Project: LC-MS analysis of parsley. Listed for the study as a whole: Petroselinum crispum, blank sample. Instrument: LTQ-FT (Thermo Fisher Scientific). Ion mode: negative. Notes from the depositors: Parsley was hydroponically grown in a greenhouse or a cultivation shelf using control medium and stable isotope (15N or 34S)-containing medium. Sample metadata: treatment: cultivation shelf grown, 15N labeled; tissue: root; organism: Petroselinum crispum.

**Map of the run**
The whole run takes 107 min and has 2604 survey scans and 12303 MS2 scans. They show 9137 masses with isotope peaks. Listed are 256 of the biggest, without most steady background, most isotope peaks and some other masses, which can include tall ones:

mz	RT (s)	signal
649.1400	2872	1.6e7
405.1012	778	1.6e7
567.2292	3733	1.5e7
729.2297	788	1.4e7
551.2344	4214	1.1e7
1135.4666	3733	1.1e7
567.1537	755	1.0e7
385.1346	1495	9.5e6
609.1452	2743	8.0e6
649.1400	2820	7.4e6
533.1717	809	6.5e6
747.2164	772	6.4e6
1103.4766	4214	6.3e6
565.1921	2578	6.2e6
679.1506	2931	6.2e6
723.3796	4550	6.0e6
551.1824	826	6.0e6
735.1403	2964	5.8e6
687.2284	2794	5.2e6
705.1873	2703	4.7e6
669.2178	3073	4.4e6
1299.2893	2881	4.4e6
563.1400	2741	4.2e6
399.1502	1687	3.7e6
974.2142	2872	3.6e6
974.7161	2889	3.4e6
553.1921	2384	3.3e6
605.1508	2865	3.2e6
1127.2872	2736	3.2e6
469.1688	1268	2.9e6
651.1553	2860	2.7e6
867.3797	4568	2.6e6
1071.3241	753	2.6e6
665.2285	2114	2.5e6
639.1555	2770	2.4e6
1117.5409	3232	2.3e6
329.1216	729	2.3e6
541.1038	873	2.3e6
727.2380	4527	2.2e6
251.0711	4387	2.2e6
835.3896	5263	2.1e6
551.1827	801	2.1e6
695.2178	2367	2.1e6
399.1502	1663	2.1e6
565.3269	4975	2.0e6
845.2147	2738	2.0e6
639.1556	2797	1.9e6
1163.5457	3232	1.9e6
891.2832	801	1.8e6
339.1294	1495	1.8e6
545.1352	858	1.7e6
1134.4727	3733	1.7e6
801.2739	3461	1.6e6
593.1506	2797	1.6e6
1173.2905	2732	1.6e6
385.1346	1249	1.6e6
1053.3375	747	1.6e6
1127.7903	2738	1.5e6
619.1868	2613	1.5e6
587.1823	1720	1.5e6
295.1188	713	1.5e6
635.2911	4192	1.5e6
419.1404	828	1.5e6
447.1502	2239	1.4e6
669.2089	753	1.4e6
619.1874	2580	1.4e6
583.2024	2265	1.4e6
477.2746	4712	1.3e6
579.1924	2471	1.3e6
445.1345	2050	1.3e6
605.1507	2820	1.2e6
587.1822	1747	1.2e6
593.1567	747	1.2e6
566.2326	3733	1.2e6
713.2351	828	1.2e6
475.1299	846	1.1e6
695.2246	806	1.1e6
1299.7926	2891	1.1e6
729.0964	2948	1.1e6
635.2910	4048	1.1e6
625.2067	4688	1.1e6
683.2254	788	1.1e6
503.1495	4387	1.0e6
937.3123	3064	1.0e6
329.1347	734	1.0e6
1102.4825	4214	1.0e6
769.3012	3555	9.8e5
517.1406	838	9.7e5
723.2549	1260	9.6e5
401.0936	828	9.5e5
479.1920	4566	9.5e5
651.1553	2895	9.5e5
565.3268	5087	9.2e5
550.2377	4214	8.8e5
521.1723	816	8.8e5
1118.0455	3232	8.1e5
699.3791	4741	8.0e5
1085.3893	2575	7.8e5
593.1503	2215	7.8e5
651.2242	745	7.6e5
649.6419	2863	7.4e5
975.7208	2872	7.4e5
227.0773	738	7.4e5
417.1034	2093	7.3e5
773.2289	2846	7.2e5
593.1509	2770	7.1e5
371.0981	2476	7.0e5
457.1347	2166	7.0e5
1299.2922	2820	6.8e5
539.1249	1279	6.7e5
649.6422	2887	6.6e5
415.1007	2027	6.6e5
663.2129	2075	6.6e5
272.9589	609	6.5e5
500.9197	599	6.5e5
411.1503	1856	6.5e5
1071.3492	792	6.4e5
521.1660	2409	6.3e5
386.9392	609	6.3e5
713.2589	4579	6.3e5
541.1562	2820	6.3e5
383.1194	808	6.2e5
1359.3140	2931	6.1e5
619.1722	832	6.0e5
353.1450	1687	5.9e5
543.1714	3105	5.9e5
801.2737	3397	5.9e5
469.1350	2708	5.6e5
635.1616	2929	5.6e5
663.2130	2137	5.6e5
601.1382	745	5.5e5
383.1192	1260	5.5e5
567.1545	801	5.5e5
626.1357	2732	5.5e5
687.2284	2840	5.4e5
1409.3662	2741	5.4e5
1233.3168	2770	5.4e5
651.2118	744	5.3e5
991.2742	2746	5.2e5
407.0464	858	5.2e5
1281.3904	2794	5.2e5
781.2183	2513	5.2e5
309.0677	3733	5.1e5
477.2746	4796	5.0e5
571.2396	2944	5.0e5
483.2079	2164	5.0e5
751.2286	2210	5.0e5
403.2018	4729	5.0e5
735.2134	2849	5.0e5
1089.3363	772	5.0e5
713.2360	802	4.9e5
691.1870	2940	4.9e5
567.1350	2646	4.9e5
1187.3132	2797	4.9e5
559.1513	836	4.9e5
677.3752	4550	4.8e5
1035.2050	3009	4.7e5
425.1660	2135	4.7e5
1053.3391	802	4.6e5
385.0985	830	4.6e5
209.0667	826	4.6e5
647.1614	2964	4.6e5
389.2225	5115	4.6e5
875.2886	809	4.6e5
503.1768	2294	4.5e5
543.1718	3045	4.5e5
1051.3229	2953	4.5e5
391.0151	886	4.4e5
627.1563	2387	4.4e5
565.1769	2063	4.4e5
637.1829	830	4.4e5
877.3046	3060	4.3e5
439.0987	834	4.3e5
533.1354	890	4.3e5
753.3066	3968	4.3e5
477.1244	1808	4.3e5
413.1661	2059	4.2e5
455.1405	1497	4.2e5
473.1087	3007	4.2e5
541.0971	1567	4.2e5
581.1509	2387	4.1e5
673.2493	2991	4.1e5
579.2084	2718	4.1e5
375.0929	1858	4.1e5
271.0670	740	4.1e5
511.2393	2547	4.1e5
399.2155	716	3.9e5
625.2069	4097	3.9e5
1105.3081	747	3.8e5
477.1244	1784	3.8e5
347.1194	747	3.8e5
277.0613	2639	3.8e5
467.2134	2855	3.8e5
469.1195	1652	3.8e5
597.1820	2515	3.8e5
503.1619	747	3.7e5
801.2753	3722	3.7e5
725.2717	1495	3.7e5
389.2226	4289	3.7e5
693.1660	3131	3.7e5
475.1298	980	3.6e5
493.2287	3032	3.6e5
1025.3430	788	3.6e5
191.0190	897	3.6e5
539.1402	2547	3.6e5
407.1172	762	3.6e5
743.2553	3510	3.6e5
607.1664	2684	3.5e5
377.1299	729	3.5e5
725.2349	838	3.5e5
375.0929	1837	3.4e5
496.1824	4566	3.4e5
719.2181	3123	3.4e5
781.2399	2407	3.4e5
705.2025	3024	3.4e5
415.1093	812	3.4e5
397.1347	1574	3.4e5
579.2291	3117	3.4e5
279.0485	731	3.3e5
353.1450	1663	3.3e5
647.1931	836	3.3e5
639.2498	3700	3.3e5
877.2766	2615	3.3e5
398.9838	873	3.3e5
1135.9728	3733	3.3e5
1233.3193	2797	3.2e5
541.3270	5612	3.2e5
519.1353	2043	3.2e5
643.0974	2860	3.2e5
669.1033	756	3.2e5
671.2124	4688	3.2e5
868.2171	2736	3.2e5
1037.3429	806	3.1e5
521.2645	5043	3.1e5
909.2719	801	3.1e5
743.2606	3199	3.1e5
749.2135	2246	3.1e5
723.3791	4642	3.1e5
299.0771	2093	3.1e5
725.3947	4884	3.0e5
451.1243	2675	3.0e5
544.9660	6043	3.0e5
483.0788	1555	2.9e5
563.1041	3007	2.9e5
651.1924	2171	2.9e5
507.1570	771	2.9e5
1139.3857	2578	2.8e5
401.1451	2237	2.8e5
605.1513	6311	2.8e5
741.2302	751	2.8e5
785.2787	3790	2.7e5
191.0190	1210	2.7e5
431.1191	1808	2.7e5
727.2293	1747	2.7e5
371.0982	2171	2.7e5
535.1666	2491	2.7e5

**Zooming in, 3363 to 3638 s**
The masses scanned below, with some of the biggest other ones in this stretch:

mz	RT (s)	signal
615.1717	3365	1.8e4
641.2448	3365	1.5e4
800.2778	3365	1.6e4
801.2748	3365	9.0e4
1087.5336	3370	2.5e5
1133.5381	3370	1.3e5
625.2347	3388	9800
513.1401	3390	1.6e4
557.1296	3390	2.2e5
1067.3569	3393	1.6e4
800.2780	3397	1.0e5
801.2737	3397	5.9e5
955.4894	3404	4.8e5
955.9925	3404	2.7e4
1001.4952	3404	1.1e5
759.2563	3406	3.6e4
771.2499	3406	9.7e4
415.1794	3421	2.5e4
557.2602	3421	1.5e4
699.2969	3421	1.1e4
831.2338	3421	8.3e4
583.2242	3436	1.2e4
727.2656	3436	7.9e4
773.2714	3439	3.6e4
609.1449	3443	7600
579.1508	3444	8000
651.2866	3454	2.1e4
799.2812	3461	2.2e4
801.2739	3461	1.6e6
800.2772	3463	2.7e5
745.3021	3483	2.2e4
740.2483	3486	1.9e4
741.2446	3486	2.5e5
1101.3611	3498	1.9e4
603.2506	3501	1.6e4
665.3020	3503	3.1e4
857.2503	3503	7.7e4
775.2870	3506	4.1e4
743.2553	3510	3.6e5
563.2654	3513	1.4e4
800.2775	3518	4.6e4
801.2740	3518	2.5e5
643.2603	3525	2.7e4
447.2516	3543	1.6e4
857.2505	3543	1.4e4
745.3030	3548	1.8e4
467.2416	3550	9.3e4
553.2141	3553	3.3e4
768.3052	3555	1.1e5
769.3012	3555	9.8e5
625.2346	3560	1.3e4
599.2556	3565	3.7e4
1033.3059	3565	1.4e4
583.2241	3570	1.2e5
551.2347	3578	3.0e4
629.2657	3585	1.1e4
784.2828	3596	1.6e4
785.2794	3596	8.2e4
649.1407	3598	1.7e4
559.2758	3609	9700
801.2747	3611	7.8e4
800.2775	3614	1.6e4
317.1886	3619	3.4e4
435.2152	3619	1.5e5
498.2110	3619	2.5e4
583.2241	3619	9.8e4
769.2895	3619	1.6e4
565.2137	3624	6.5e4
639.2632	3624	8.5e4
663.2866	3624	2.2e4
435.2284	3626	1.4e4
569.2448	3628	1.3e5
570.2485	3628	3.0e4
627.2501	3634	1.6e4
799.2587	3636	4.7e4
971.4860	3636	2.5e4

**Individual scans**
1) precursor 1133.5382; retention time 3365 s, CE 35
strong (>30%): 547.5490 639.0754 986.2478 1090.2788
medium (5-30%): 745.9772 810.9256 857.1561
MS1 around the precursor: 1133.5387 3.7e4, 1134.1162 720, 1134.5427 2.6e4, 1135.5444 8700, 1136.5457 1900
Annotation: Best ion formula, uncertain: C54H85O25-. Much of the strong signal is not assigned to this ion.

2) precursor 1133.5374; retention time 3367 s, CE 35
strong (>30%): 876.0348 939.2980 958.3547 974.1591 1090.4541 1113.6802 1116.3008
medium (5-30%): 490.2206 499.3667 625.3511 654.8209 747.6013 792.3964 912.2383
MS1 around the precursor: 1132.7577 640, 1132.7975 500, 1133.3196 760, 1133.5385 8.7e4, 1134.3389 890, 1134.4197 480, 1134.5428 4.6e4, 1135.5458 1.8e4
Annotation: Best ion formula, uncertain: C54H85O25-. Much of the strong signal is not assigned to this ion.

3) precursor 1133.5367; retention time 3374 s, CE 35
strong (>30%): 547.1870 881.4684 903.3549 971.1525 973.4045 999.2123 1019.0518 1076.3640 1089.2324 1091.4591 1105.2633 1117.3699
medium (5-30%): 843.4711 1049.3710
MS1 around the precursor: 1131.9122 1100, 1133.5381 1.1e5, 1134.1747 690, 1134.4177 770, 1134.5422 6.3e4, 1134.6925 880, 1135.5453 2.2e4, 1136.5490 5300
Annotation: Best ion formula, uncertain: C54H85O25-. Much of the strong signal is not assigned to this ion.

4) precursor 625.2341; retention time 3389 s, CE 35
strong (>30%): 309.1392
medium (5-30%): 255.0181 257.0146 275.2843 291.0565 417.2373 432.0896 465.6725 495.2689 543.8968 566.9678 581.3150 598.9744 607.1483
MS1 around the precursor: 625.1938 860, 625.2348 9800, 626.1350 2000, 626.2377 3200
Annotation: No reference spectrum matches. Ranked ion formulas (unconfirmed): C20H42N4O16P- 0.10.

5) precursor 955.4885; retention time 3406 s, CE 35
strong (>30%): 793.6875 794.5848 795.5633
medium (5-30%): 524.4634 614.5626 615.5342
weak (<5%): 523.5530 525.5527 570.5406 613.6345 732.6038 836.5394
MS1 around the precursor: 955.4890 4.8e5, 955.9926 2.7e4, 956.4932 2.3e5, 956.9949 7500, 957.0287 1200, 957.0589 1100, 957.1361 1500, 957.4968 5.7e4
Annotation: Best ion formula, uncertain: C48H75O19-. Another ion of the same compound would help confirm this. Much of the strong signal is not assigned to this ion.

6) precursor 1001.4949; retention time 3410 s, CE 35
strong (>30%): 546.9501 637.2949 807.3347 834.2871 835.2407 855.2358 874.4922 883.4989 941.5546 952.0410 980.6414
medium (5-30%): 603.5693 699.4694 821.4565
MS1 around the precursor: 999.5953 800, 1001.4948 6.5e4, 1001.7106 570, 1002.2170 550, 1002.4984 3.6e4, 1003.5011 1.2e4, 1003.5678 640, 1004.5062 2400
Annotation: Best ion formula, uncertain: C49H77O21-. Much of the strong signal is not assigned to this ion.

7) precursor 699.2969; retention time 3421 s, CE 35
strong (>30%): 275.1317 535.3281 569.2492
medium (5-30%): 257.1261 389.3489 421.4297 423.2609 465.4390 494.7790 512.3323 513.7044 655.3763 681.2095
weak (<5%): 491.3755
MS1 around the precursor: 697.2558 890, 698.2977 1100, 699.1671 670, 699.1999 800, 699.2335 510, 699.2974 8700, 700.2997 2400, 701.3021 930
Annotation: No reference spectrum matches. Formula: undetermined.

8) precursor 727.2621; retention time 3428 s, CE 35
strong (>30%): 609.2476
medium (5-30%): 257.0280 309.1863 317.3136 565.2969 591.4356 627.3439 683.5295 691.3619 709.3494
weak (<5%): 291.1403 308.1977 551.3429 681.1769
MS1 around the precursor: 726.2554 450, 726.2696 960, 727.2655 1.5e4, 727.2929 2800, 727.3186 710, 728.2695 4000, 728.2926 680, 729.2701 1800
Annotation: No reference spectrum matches. Ranked ion formulas (unconfirmed): C38H39N4O11- 0.10.

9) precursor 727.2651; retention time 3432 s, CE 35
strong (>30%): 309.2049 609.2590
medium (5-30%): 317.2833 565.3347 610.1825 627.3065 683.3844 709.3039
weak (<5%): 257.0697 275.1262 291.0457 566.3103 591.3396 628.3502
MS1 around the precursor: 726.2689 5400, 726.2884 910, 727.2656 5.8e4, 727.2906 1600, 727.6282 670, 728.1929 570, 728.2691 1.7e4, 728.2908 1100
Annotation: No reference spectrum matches. Ranked ion formulas (unconfirmed): C25H52N4O14PS2- 0.18.

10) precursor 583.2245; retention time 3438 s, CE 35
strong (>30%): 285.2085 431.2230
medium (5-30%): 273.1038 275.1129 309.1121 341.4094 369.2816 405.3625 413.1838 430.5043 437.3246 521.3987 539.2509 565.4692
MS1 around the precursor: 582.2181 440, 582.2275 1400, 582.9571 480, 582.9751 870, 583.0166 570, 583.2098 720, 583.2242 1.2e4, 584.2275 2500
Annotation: Best ion formula, uncertain: C24H39O16-. Much of the strong signal is not assigned to this ion.

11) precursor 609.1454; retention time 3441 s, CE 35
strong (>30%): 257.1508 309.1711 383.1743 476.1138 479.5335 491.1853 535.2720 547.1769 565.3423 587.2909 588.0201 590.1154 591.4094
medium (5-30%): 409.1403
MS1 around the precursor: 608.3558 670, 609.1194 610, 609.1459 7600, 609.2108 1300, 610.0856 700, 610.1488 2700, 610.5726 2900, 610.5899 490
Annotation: Best ion formula, uncertain: C27H29O16-. A better scan would help confirm this. Much of the strong signal is not assigned to this ion.

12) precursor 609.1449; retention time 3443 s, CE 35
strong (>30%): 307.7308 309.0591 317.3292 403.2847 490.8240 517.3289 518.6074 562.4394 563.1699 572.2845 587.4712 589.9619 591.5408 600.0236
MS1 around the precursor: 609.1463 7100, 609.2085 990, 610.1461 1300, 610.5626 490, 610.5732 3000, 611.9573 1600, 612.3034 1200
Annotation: Best ion formula, uncertain: C27H29O16-. Much of the strong signal is not assigned to this ion.

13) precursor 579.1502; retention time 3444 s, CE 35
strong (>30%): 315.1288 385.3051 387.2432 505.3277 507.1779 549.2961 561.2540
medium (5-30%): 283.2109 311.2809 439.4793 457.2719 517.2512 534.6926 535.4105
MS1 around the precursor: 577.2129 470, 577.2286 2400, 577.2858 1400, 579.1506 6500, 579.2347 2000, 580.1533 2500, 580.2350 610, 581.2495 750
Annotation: Best ion formula, uncertain: C30H27O12-. Much of the strong signal is not assigned to this ion.

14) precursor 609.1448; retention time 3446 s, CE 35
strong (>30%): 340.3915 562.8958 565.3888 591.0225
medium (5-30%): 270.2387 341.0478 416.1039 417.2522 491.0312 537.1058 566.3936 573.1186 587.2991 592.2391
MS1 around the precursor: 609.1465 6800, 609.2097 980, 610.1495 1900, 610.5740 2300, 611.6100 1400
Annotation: Best ion formula, uncertain: C27H29O16-. Much of the strong signal is not assigned to this ion.

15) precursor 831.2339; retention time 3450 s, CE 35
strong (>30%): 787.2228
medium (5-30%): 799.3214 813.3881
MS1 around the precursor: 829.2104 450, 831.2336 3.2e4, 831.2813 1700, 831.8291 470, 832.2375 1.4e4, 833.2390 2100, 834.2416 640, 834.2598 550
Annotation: Best ion formula, uncertain: C39H43O20-. A better scan would help confirm this. Much of the strong signal is not assigned to this ion.

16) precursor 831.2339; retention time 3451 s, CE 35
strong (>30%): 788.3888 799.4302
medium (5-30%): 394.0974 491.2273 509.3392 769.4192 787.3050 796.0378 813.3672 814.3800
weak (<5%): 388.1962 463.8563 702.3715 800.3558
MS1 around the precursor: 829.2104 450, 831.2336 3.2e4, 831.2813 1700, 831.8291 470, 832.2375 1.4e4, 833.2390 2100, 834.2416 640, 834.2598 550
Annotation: Best ion formula, uncertain: C39H43O20-. A better scan would help confirm this. Much of the strong signal is not assigned to this ion.

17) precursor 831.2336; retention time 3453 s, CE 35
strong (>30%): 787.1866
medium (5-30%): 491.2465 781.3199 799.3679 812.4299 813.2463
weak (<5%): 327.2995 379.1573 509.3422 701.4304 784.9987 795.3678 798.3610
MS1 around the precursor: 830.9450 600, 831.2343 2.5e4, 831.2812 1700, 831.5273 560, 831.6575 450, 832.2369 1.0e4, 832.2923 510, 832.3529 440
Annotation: Best ion formula, uncertain: C39H43O20-. A better scan would help confirm this. Much of the strong signal is not assigned to this ion.

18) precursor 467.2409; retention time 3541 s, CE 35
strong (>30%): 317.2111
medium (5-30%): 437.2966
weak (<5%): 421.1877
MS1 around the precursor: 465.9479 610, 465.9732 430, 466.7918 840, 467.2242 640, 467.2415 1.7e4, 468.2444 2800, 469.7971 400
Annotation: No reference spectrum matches. Ranked ion formulas (unconfirmed): C23H35N2O8- 0.12.

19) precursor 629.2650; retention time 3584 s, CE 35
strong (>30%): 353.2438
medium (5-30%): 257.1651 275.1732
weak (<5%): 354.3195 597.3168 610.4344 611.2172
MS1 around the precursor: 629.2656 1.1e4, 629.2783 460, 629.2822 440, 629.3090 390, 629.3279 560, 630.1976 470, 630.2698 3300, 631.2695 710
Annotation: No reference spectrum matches. Ranked ion formulas (unconfirmed): C24H46N4O11PS- 0.29.

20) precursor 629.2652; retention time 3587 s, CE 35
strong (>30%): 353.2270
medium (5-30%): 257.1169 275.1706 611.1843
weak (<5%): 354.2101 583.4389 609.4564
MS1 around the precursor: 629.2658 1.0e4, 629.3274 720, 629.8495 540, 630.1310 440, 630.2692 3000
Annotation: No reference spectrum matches. Ranked ion formulas (unconfirmed): C30H47O10P2- 0.67. Top candidate: [M-H]- of C30H48O10P2. Assuming C30H47O10P2-: fragment formulas: 353.2270 C27H29-, 257.1169 C9H22O6P-.

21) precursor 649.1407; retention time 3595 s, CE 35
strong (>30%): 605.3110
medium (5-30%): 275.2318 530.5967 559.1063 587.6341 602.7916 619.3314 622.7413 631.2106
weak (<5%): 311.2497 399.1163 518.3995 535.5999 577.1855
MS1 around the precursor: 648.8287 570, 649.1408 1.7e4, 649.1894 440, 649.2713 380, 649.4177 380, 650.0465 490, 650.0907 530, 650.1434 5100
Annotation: Best ion formula, uncertain: C29H29O17-. Much of the strong signal is not assigned to this ion.

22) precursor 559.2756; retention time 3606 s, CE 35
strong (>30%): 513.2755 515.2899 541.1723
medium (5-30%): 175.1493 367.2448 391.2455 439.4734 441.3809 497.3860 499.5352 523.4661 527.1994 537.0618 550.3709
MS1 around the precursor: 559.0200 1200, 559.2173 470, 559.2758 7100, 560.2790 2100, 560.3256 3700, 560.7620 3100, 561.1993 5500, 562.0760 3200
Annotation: Best ion formula, uncertain: C27H43O12-. Much of the strong signal is not assigned to this ion.

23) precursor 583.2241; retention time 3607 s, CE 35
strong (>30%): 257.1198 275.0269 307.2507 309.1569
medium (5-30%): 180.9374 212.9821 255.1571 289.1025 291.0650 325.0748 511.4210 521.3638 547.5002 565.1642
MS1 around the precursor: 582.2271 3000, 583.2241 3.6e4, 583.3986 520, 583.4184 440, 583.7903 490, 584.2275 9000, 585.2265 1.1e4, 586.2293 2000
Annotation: Best ion formula, uncertain: C24H39O16-.

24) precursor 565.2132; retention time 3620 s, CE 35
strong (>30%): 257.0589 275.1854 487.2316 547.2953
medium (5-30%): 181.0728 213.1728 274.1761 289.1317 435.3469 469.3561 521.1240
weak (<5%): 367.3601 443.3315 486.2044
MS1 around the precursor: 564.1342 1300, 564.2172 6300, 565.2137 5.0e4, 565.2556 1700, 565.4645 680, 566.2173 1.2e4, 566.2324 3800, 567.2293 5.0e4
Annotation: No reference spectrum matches. Ranked ion formulas (unconfirmed): C18H38N4O14P- 0.09.

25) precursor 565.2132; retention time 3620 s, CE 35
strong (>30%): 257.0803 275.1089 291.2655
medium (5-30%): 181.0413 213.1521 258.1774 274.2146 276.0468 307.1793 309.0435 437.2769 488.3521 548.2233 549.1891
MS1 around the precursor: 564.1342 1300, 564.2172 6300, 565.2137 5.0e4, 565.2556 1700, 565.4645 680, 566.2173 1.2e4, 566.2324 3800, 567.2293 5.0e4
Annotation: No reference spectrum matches. Ranked ion formulas (unconfirmed): C18H38N4O14P- 0.48.

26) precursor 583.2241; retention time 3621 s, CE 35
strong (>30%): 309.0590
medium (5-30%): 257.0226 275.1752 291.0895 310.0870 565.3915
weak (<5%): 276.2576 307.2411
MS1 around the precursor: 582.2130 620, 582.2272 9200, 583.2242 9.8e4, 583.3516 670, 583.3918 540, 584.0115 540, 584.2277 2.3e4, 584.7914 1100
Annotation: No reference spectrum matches. Ranked ion formulas (unconfirmed): C30H36FN4O3S2- 0.15.

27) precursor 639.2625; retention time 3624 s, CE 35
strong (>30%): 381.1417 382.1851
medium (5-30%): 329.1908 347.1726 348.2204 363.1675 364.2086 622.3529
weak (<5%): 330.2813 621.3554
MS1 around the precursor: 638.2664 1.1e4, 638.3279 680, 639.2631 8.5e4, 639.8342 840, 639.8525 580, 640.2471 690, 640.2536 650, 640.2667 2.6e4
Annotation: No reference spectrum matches. Ranked ion formulas (unconfirmed): C25H44N4O13P- 0.44.

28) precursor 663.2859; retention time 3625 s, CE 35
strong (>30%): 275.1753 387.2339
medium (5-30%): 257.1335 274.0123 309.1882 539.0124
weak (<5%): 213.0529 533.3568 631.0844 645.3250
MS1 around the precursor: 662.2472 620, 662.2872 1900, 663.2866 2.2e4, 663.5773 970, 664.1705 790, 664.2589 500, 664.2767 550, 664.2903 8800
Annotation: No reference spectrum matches. Ranked ion formulas (unconfirmed): C38H42F3N2O3S- 0.48.

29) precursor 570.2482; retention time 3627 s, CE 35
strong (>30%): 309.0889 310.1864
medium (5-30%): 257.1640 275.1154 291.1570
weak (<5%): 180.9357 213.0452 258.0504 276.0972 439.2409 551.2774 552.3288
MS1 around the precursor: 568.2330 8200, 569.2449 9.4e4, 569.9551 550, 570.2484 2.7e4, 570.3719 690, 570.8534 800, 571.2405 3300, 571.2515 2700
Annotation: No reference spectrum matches. Ranked ion formulas (unconfirmed): C26H40N3O9S- 0.11.

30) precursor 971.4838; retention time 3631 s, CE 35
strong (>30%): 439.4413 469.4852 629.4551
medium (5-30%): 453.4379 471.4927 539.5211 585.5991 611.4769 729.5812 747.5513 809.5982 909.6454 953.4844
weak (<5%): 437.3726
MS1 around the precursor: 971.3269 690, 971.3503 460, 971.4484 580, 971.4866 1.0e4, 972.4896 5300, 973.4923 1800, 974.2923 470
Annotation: Best ion formula, uncertain: C48H75O20-. A better scan would help confirm this. Much of the strong signal is not assigned to this ion.

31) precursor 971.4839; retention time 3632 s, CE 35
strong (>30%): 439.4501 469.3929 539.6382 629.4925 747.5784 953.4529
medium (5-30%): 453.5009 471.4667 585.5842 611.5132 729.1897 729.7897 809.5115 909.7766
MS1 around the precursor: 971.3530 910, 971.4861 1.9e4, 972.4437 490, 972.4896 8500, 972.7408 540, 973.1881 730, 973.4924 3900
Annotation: Best ion formula, uncertain: C48H75O20-. A better scan would help confirm this.

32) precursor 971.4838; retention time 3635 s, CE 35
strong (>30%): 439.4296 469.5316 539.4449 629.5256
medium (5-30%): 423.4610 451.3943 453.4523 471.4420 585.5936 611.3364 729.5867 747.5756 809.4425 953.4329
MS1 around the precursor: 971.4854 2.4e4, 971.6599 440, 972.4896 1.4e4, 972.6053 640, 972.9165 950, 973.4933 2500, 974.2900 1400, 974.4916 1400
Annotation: Best ion formula, uncertain: C48H75O20-.

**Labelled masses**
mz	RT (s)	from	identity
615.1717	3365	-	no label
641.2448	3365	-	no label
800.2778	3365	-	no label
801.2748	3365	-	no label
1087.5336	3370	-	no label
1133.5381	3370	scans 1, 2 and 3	tentatively C54H85O25- (the spectrum may be mixed)
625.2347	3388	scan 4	no label
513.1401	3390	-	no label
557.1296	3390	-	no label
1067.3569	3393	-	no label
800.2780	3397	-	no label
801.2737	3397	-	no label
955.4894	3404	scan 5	tentatively C48H75O19- (the spectrum may be mixed)
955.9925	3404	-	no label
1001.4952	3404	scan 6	tentatively C49H77O21- (the spectrum may be mixed)
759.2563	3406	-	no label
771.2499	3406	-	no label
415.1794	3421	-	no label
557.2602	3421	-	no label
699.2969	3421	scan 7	no label
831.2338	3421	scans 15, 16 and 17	tentatively C39H43O20- (the spectrum may be mixed)
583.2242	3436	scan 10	tentatively C24H39O16- (the spectrum may be mixed)
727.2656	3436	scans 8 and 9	no label
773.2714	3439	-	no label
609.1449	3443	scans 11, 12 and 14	tentatively C27H29O16- (the spectrum may be mixed)
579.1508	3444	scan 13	tentatively C30H27O12- (the spectrum may be mixed)
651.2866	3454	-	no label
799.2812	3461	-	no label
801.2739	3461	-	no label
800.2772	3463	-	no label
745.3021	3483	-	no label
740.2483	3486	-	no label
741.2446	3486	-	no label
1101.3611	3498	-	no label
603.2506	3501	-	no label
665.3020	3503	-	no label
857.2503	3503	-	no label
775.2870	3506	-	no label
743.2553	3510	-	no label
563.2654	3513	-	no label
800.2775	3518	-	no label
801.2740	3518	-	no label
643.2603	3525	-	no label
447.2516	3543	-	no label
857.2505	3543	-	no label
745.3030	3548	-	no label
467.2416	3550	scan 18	no label
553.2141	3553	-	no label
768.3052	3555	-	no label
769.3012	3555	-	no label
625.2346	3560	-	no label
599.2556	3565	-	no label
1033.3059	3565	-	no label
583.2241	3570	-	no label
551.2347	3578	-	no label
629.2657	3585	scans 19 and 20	no label
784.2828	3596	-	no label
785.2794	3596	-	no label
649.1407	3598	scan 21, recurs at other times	tentatively C29H29O17- (the spectrum may be mixed) (perhaps background, or a peak's tail)
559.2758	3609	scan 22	tentatively C27H43O12- (the spectrum may be mixed)
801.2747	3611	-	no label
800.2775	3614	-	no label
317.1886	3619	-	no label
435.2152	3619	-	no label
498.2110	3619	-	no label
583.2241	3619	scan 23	tentatively C24H39O16-
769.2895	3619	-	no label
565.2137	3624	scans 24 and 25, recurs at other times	no label (perhaps background, or a peak's tail)
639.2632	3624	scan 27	no label
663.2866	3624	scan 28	no label
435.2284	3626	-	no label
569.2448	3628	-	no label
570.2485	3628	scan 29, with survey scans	probably an isotope peak of 569.2448
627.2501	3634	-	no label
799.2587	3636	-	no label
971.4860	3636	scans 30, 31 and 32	tentatively C48H75O20- (the spectrum may be mixed)